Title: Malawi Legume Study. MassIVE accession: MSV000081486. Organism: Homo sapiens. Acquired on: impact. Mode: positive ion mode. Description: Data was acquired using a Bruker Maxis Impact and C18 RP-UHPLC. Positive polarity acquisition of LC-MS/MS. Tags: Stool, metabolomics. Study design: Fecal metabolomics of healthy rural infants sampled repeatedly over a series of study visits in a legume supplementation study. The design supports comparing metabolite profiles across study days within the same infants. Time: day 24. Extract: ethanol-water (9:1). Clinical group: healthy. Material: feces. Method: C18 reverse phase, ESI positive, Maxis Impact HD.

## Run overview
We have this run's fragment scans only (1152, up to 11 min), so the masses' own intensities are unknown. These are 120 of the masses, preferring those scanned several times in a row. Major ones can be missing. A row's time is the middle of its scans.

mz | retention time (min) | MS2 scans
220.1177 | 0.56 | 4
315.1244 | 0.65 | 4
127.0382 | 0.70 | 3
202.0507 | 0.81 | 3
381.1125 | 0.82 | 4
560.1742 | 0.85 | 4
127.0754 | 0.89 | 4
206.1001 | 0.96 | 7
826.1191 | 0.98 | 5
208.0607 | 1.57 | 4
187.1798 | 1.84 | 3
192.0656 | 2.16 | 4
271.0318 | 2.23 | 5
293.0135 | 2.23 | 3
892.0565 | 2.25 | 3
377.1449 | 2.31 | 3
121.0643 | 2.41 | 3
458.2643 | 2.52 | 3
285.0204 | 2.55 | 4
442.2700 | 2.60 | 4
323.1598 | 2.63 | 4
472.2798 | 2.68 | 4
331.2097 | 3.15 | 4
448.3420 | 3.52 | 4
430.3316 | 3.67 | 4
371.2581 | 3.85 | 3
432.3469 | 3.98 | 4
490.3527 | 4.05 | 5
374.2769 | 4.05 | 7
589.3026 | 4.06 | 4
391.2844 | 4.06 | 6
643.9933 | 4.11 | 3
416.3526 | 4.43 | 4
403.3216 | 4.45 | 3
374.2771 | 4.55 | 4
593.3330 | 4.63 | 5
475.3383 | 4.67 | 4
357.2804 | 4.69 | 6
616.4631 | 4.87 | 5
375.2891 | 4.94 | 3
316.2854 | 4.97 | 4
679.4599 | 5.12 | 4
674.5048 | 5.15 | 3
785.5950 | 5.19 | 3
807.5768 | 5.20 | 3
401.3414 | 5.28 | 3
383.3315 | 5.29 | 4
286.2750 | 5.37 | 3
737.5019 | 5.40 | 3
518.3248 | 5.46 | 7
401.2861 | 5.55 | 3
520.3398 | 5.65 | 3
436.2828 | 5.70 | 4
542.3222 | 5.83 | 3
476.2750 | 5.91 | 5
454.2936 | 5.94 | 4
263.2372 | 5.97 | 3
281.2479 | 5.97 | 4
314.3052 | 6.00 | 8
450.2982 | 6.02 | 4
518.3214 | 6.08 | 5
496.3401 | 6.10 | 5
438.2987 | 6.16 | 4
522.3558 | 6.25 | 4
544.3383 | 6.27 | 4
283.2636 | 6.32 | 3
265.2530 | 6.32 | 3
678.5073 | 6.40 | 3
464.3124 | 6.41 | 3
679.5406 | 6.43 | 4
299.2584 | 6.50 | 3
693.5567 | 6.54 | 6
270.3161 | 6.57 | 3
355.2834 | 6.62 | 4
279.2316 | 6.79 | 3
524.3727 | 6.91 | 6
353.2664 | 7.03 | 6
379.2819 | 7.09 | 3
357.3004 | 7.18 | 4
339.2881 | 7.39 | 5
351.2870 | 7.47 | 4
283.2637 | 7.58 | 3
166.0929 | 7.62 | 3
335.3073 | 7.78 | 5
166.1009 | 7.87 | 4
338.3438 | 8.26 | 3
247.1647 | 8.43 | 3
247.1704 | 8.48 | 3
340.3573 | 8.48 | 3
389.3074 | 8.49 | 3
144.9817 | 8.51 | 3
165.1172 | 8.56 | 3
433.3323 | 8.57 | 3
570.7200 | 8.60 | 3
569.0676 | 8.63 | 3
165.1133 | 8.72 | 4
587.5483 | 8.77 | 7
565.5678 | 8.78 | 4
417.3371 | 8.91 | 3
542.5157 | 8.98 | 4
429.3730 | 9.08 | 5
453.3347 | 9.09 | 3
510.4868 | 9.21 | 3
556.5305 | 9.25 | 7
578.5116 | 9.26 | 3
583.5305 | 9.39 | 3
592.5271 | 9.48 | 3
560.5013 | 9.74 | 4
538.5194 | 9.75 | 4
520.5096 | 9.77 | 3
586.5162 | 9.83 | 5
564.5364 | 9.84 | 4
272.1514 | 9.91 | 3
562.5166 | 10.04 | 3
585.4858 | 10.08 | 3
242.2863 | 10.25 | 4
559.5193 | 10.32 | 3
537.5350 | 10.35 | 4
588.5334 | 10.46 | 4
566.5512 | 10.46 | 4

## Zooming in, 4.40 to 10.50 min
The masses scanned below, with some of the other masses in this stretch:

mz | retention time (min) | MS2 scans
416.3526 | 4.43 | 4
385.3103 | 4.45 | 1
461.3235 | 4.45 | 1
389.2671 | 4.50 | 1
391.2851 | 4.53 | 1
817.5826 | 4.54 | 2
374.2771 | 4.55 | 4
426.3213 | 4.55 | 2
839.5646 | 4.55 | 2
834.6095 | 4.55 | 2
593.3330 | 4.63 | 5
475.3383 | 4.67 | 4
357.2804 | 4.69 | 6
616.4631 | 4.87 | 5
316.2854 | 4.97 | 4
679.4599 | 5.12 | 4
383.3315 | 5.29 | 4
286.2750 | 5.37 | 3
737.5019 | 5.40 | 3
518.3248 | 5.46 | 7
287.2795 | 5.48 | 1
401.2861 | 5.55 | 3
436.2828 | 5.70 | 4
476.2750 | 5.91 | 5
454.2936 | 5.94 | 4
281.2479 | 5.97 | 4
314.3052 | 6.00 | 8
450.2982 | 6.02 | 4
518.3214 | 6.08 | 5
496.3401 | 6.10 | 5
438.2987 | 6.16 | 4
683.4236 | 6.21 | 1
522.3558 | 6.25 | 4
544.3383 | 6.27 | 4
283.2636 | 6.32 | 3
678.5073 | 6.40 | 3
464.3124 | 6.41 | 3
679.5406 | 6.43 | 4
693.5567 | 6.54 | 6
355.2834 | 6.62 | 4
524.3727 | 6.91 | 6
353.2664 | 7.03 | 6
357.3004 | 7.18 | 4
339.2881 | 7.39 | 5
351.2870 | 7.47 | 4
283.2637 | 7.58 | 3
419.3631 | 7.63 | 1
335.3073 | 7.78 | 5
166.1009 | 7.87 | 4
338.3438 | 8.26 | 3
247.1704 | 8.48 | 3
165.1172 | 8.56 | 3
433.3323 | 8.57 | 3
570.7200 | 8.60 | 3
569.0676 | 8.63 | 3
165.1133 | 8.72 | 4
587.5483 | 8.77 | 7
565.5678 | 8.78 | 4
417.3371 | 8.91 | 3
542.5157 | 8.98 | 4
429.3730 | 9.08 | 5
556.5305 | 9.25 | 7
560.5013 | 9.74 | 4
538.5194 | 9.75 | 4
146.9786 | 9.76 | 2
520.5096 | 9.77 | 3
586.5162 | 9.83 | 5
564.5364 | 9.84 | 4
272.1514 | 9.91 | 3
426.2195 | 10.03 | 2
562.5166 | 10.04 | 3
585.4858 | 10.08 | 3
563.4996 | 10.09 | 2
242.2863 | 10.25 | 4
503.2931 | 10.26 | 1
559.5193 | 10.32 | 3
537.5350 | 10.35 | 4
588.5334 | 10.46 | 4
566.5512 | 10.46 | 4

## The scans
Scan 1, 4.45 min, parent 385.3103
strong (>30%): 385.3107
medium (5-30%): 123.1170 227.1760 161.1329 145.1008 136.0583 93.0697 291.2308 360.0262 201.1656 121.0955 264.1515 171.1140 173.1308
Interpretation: Tentative composition C26H41O2+.

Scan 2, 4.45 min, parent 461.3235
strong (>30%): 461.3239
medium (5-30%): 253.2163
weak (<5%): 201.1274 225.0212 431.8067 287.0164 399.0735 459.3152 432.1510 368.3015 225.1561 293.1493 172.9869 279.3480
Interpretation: Tentative composition C28H45O5+. This scan alone may not settle the call.

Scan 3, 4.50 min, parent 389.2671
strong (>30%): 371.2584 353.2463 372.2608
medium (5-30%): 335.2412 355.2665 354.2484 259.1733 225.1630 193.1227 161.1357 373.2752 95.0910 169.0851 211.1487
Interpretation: Tentative composition C24H37O4+. (p = 0.66).
Annotated peaks:
169.0851 C9H13O3+
193.1227 C12H17O2+
211.1487 C16H19+
225.1630 C17H21+
353.2463 C24H33O2+ loss of 2 H2O
371.2584 C24H35O3+ loss of H2O

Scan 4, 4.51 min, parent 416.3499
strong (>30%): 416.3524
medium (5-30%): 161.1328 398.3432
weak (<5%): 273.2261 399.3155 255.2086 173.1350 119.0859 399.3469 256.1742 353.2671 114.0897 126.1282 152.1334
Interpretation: Ion formula C27H46NO2+; adduct and structure open. This scan alone may not settle the call.

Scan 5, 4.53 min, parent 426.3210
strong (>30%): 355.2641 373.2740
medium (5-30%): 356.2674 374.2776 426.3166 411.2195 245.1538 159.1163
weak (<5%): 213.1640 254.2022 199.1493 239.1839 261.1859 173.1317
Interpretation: [M+NH4]+ of cholic acid (C24H40O5); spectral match. CC(CCC(=O)O)C1CCC2C3C(O)CC4CC(O)CCC4(C)C3CC(O)C12C. Compound class: Lipids and lipid-like molecules / Steroids and steroid derivatives.
Annotated peaks:
159.1163 C12H15+
173.1317 C13H17+
213.1640 C16H21+
355.2641 C24H35O2+
373.2740 C24H37O3+ loss of 2 H2O + NH3
426.3166 precursor

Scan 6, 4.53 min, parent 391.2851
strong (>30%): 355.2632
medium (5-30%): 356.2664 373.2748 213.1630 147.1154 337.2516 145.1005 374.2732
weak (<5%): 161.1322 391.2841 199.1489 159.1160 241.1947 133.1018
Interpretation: Elutes with scan 5, and together they fit one molecule, C24H40O5, as [M+NH4]+ there and [M+H-H2O]+ here. Level 2: cholic acid | C24H40O5 | [M+H-H2O]+ | CC(CCC(=O)O)C1CCC2C3C(O)CC4CC(O)CCC4(C)C3CC(O)C12C Could also be CC(CCC(=O)O)C1CCC2(O)C3C(O)CC4CC(O)CCC4(C)C3CCC12C. Compound class: Lipids and lipid-like molecules / Steroids and steroid derivatives.
Annotated peaks:
133.1018 C10H13+
145.1005 C11H13+
159.1160 C12H15+
161.1322 C12H17+
213.1630 C16H21+
241.1947 C18H25+
337.2516 C24H33O+ loss of 3 H2O
355.2632 C24H35O2+ loss of 2 H2O
373.2748 C24H37O3+ loss of H2O
391.2841 precursor

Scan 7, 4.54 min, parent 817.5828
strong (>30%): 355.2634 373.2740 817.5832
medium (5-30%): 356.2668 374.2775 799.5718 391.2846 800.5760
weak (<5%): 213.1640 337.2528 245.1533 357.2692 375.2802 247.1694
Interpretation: Appears at about the same time as scan 5, and the two masses fit one molecule, C24H40O5, as [M+NH4]+ there and [2M+H]+ here. So this ion is probably C48H81O10+.
Annotated peaks:
355.2634 C24H35O2+
373.2740 C24H37O3+
391.2846 C24H39O4+
799.5718 C48H79O9+ loss of H2O
817.5832 precursor

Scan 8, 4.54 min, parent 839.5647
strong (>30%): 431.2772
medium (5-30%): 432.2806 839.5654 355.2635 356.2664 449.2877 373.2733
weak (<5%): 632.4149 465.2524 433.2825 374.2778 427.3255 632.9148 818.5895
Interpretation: Elutes with scan 5, and together they fit one molecule, C24H40O5, as [M+NH4]+ there and [2M+Na]+ here. That would make the ion C48H80NaO10+.
Annotated peaks:
355.2635 C24H35O2+
373.2733 C24H37O3+
839.5654 precursor

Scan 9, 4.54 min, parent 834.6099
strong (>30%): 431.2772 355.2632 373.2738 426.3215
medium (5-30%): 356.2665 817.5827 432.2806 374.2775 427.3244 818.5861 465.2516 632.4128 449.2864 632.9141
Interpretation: Appears at about the same time as scan 5, and the two masses fit one molecule, C24H40O5, as [M+NH4]+ there and [2M+NH4]+ here. The ion is then C48H84NO10+.
Annotated peaks:
355.2632 C24H35O2+
373.2738 C24H37O3+
426.3215 C24H44NO5+
431.2772 C26H39O5+
632.4128 C36H58NO8+
817.5827 C48H81O10+ loss of NH3

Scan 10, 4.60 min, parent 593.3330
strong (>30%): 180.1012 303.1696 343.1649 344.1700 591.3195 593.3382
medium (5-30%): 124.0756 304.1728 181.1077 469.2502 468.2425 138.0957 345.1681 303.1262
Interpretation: Likely formula C33H44N4O6 ([M+H]+, ion C33H45N4O6+). (p = 0.94). Likely class: Tetrapyrroles and derivatives.
Candidates for C33H44N4O6 [M+H]+, with the chance of each:
Urobilinogen, CCC1=C(C)C(Cc2[nH]c(Cc3[nH]c(CC4NC(=O)C(C)=C4CC)c(C)c3CCC(=O)O)c(CCC(=O)O)c2C)NC1=O (0.47)
CCC1=C(C)C(Cc2[nH]c(Cc3[nH]c(CC4NC(=O)C(CC)=C4C)c(C)c3CCC(=O)O)c(CCC(=O)O)c2C)NC1=O (0.14)
none of these (0.39)
Annotated peaks:
124.0756 C7H10NO+
180.1012 C10H14NO2+
303.1696 C17H23N2O3+
343.1649 C19H23N2O4+
468.2425 C30H32N2O3+•
469.2502 C30H33N2O3+
593.3382 precursor

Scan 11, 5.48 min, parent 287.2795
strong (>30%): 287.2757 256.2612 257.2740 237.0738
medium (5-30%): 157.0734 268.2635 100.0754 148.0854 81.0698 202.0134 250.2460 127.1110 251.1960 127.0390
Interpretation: By mass alone: 100.0754 C5H10NO+, 81.0698 C6H9+. No formula scored well. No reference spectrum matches.

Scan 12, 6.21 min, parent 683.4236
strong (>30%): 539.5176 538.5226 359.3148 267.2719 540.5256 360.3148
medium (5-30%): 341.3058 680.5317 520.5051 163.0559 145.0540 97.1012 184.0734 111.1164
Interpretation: By mass alone: 111.1164 C8H15+, 97.1012 C7H13+. No formula scored well. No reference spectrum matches.

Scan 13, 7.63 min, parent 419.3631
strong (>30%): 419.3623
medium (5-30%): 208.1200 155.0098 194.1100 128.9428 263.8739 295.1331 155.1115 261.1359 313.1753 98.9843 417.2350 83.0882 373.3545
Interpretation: Tentative composition C26H47N2O2+.

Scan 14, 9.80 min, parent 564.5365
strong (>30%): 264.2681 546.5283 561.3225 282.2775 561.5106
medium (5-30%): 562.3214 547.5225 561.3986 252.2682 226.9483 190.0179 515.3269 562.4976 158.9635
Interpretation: The fragments point to ceramide: Cer 18:1;O2/18:1, C36H69NO3, [M+H]+.
Annotated peaks:
252.2682 C17H34N+
264.2681 C18H34N+
282.2775 C18H36NO+

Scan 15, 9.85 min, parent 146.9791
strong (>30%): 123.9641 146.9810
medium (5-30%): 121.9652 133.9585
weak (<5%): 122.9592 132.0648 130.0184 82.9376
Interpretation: Likely inorganic or metal-containing ion. (p = 0.80)

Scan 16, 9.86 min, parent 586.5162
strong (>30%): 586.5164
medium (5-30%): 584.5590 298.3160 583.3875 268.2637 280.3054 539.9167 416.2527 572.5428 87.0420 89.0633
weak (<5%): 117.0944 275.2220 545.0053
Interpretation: Elutes with scan 14, and together they fit one molecule, C36H69NO3, as [M+H]+ there and [M+Na]+ here. So this ion is probably C36H69NNaO3+.

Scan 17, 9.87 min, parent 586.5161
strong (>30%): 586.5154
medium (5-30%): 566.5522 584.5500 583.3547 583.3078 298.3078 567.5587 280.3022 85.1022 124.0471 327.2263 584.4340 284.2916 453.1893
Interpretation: Comes out with scan 14, and the two masses fit one molecule, C36H69NO3, as [M+H]+ there and [M+Na]+ here. So this ion is probably C36H69NNaO3+.

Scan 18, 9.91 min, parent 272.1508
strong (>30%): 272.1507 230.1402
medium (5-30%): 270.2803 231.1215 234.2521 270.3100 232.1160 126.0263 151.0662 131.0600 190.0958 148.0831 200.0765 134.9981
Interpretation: Losses from the precursor: C2H2O to 230.1402. By mass alone: 131.0600 C8H7N2+. No formula scored well. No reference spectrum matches.

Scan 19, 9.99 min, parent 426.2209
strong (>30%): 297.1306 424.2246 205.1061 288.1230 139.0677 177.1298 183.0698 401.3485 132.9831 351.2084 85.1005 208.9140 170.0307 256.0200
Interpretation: Tentative composition C24H32N3O2S+.

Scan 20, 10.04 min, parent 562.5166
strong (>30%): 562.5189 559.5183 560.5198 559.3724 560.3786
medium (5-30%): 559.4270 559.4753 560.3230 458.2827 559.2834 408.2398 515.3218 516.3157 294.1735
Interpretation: Tentative composition C36H68NO3+. This scan alone may not settle the call.

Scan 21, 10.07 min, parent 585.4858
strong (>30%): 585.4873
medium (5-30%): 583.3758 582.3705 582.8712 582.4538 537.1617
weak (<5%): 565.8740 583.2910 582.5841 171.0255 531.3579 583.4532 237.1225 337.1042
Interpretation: Ion formula C36H66NaO4+; adduct and structure open. This scan alone may not settle the call.

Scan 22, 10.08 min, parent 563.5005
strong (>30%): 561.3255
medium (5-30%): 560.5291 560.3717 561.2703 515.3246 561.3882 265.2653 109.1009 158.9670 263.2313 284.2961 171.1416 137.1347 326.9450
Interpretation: Tentative composition C34H68NaO4+. Some main peaks are unassigned, so the spectrum may be mixed.

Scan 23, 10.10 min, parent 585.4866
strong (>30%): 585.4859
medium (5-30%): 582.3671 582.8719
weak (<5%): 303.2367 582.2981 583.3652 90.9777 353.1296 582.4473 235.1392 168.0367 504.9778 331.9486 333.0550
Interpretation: Ion formula C36H66NaO4+; adduct and structure open. This scan alone may not settle the call.

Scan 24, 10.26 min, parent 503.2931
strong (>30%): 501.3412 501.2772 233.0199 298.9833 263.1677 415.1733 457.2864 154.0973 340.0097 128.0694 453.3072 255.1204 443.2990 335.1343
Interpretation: Losses from the precursor: CH2O2 to 457.2864. By mass alone: 154.0973 C7H12N3O+. No formula scored well. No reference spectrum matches.

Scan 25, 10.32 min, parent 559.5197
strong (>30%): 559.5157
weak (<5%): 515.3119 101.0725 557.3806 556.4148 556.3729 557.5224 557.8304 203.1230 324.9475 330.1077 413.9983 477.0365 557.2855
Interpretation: Tentative composition C34H68N2NaO2+. Another ion of the same compound would help confirm this.

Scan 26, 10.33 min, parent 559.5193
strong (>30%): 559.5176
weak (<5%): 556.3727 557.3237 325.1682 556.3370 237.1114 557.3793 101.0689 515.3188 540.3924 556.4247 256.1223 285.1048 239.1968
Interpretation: Tentative composition C34H68N2NaO2+. Another ion of the same compound would help confirm this.

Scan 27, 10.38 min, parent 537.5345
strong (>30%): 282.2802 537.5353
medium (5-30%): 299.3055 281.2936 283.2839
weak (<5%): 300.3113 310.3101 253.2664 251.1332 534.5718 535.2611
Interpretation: Tentatively N-[2-(hexadecanoylamino)ethyl]hexadecanamide, CCCCCCCCCCCCCCCC(=O)NCCNC(=O)CCCCCCCCCCCCCCC or a related isomer (C34H68N2O2, [M+H]+). (p = 0.66). Likely class: Fatty Acyls.
Annotated peaks:
281.2936 C18H37N2+
282.2802 C18H36NO+
299.3055 C18H39N2O+
537.5353 precursor

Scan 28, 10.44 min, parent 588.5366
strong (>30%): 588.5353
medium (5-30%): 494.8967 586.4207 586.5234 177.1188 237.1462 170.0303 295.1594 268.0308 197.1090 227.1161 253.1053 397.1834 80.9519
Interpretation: Tentative composition C38H70NO3+. This scan alone may not settle the call.

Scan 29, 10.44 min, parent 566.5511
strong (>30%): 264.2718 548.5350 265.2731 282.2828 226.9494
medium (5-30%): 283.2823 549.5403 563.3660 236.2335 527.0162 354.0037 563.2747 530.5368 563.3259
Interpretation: Ion formula C36H72NO3+; adduct and structure open. Some main peaks are unassigned, so the spectrum may be mixed.

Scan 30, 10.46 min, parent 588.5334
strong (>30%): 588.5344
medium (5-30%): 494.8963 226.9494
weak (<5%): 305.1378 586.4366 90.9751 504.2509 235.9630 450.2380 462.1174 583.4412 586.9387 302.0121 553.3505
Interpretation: Tentative composition C38H70NO3+. This scan alone may not settle the call.

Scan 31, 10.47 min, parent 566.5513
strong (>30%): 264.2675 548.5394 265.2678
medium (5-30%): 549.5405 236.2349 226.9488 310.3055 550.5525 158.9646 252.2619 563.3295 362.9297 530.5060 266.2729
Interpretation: Likely formula C36H71NO3 ([M+H]+, ion C36H72NO3+).

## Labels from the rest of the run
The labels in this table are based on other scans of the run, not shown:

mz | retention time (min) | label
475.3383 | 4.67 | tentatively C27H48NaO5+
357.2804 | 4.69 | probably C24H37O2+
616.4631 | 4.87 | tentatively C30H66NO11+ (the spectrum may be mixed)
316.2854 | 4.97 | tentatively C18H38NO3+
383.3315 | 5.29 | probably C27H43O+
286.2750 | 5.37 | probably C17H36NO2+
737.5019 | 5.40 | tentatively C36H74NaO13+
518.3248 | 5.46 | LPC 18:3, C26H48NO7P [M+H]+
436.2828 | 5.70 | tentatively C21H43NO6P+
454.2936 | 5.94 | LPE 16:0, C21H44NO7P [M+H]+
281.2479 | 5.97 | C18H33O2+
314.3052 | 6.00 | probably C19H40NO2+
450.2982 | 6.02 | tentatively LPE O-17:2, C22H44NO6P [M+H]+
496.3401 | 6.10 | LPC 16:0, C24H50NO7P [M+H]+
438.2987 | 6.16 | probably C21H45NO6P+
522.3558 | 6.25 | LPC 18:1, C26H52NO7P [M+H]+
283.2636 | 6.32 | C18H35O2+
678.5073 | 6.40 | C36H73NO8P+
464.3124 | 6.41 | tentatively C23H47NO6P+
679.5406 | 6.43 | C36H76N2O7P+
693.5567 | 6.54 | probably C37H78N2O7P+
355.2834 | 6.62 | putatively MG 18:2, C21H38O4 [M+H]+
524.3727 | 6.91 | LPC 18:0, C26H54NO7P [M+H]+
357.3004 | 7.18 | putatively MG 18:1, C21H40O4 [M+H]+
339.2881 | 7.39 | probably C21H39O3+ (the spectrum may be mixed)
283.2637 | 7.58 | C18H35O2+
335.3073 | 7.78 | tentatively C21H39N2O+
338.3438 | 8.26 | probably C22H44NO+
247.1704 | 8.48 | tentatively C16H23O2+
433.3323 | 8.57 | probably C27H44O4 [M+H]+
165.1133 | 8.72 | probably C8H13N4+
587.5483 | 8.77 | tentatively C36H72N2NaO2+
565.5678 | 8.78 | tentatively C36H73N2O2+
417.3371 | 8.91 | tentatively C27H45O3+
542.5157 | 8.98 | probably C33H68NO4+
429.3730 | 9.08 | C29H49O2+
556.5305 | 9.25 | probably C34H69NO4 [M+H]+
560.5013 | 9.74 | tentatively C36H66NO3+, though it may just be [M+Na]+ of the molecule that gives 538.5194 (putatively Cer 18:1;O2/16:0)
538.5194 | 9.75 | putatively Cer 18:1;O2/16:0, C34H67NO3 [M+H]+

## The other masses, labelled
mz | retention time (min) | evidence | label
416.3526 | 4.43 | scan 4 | probably C27H46NO2+
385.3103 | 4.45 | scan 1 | tentatively C26H41O2+
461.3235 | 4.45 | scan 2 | tentatively C28H45O5+
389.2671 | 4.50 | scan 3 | tentatively C24H37O4+
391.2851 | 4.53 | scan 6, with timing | probably [M+H-H2O]+ of the molecule that gives 426.3213 (putatively cholic acid)
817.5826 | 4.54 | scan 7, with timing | probably [2M+H]+ of the molecule that gives 426.3213 (putatively cholic acid)
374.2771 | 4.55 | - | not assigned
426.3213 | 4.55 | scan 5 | putatively cholic acid, C24H40O5 [M+NH4]+
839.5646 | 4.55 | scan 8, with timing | probably [2M+Na]+ of the molecule that gives 426.3213 (putatively cholic acid)
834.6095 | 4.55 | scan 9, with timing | probably [2M+NH4]+ of the molecule that gives 426.3213 (putatively cholic acid)
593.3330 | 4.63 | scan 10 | probably C33H44N4O6 [M+H]+
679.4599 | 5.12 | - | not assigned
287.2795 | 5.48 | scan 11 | not assigned
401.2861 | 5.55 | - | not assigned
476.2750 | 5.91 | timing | probably [M+Na]+ of the molecule that gives 454.2936 (LPE 16:0)
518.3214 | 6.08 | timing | probably [M+Na]+ of the molecule that gives 496.3401 (LPC 16:0)
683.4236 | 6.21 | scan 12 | not assigned
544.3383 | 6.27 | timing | probably [M+Na]+ of the molecule that gives 522.3558 (LPC 18:1)
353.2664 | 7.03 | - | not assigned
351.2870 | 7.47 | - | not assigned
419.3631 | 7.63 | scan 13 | tentatively C26H47N2O2+
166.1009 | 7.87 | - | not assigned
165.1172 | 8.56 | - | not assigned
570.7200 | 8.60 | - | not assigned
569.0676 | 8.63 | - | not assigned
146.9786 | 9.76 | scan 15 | probably an inorganic or metal-containing ion
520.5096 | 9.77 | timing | probably [M+H-H2O]+ of the molecule that gives 538.5194 (putatively Cer 18:1;O2/16:0)
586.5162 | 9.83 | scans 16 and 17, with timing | probably [M+Na]+ of the molecule that gives 564.5364 (Cer 18:1;O2/18:1)
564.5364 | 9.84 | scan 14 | Cer 18:1;O2/18:1, C36H69NO3 [M+H]+
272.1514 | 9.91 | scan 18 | not assigned
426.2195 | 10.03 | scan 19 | tentatively C24H32N3O2S+
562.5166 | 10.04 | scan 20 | tentatively C36H68NO3+
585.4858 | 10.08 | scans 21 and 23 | probably C36H66NaO4+
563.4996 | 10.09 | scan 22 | tentatively C34H68NaO4+ (the spectrum may be mixed)
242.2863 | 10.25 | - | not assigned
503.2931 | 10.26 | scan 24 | not assigned
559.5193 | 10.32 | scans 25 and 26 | tentatively C34H68N2NaO2+
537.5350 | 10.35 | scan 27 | tentatively N-[2-(hexadecanoylamino)ethyl]hexadecanamide or an isomer, C34H68N2O2 [M+H]+, usually a lab contaminant
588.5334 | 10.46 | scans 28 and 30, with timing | tentatively C38H70NO3+, though it may just be [M+Na]+ of the molecule that gives 566.5512 (C36H71NO3)
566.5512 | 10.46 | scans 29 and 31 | probably C36H71NO3 [M+H]+

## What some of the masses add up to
- At 4.55 min, 5 masses probably come from one molecule, putatively cholic acid (C24H40O5): 426.3213 [M+NH4]+, 391.2851 [M+H-H2O]+, 817.5826 [2M+H]+, 839.5646 [2M+Na]+ and 834.6095 [2M+NH4]+.
- At 5.94 min, 2 masses probably come from one molecule, LPE 16:0 (C21H44NO7P): 454.2936 [M+H]+ and 476.2750 [M+Na]+.
- At 6.10 min, 2 masses probably come from one molecule, LPC 16:0 (C24H50NO7P): 496.3401 [M+H]+ and 518.3214 [M+Na]+.
- At 6.25 min, 2 masses probably come from one molecule, LPC 18:1 (C26H52NO7P): 522.3558 [M+H]+ and 544.3383 [M+Na]+.
- At 9.75 min, 2 masses probably come from one molecule, putatively Cer 18:1;O2/16:0 (C34H67NO3): 538.5194 [M+H]+ and 520.5096 [M+H-H2O]+.
- At 9.84 min, 2 masses probably come from one molecule, Cer 18:1;O2/18:1 (C36H69NO3): 564.5364 [M+H]+ and 586.5162 [M+Na]+.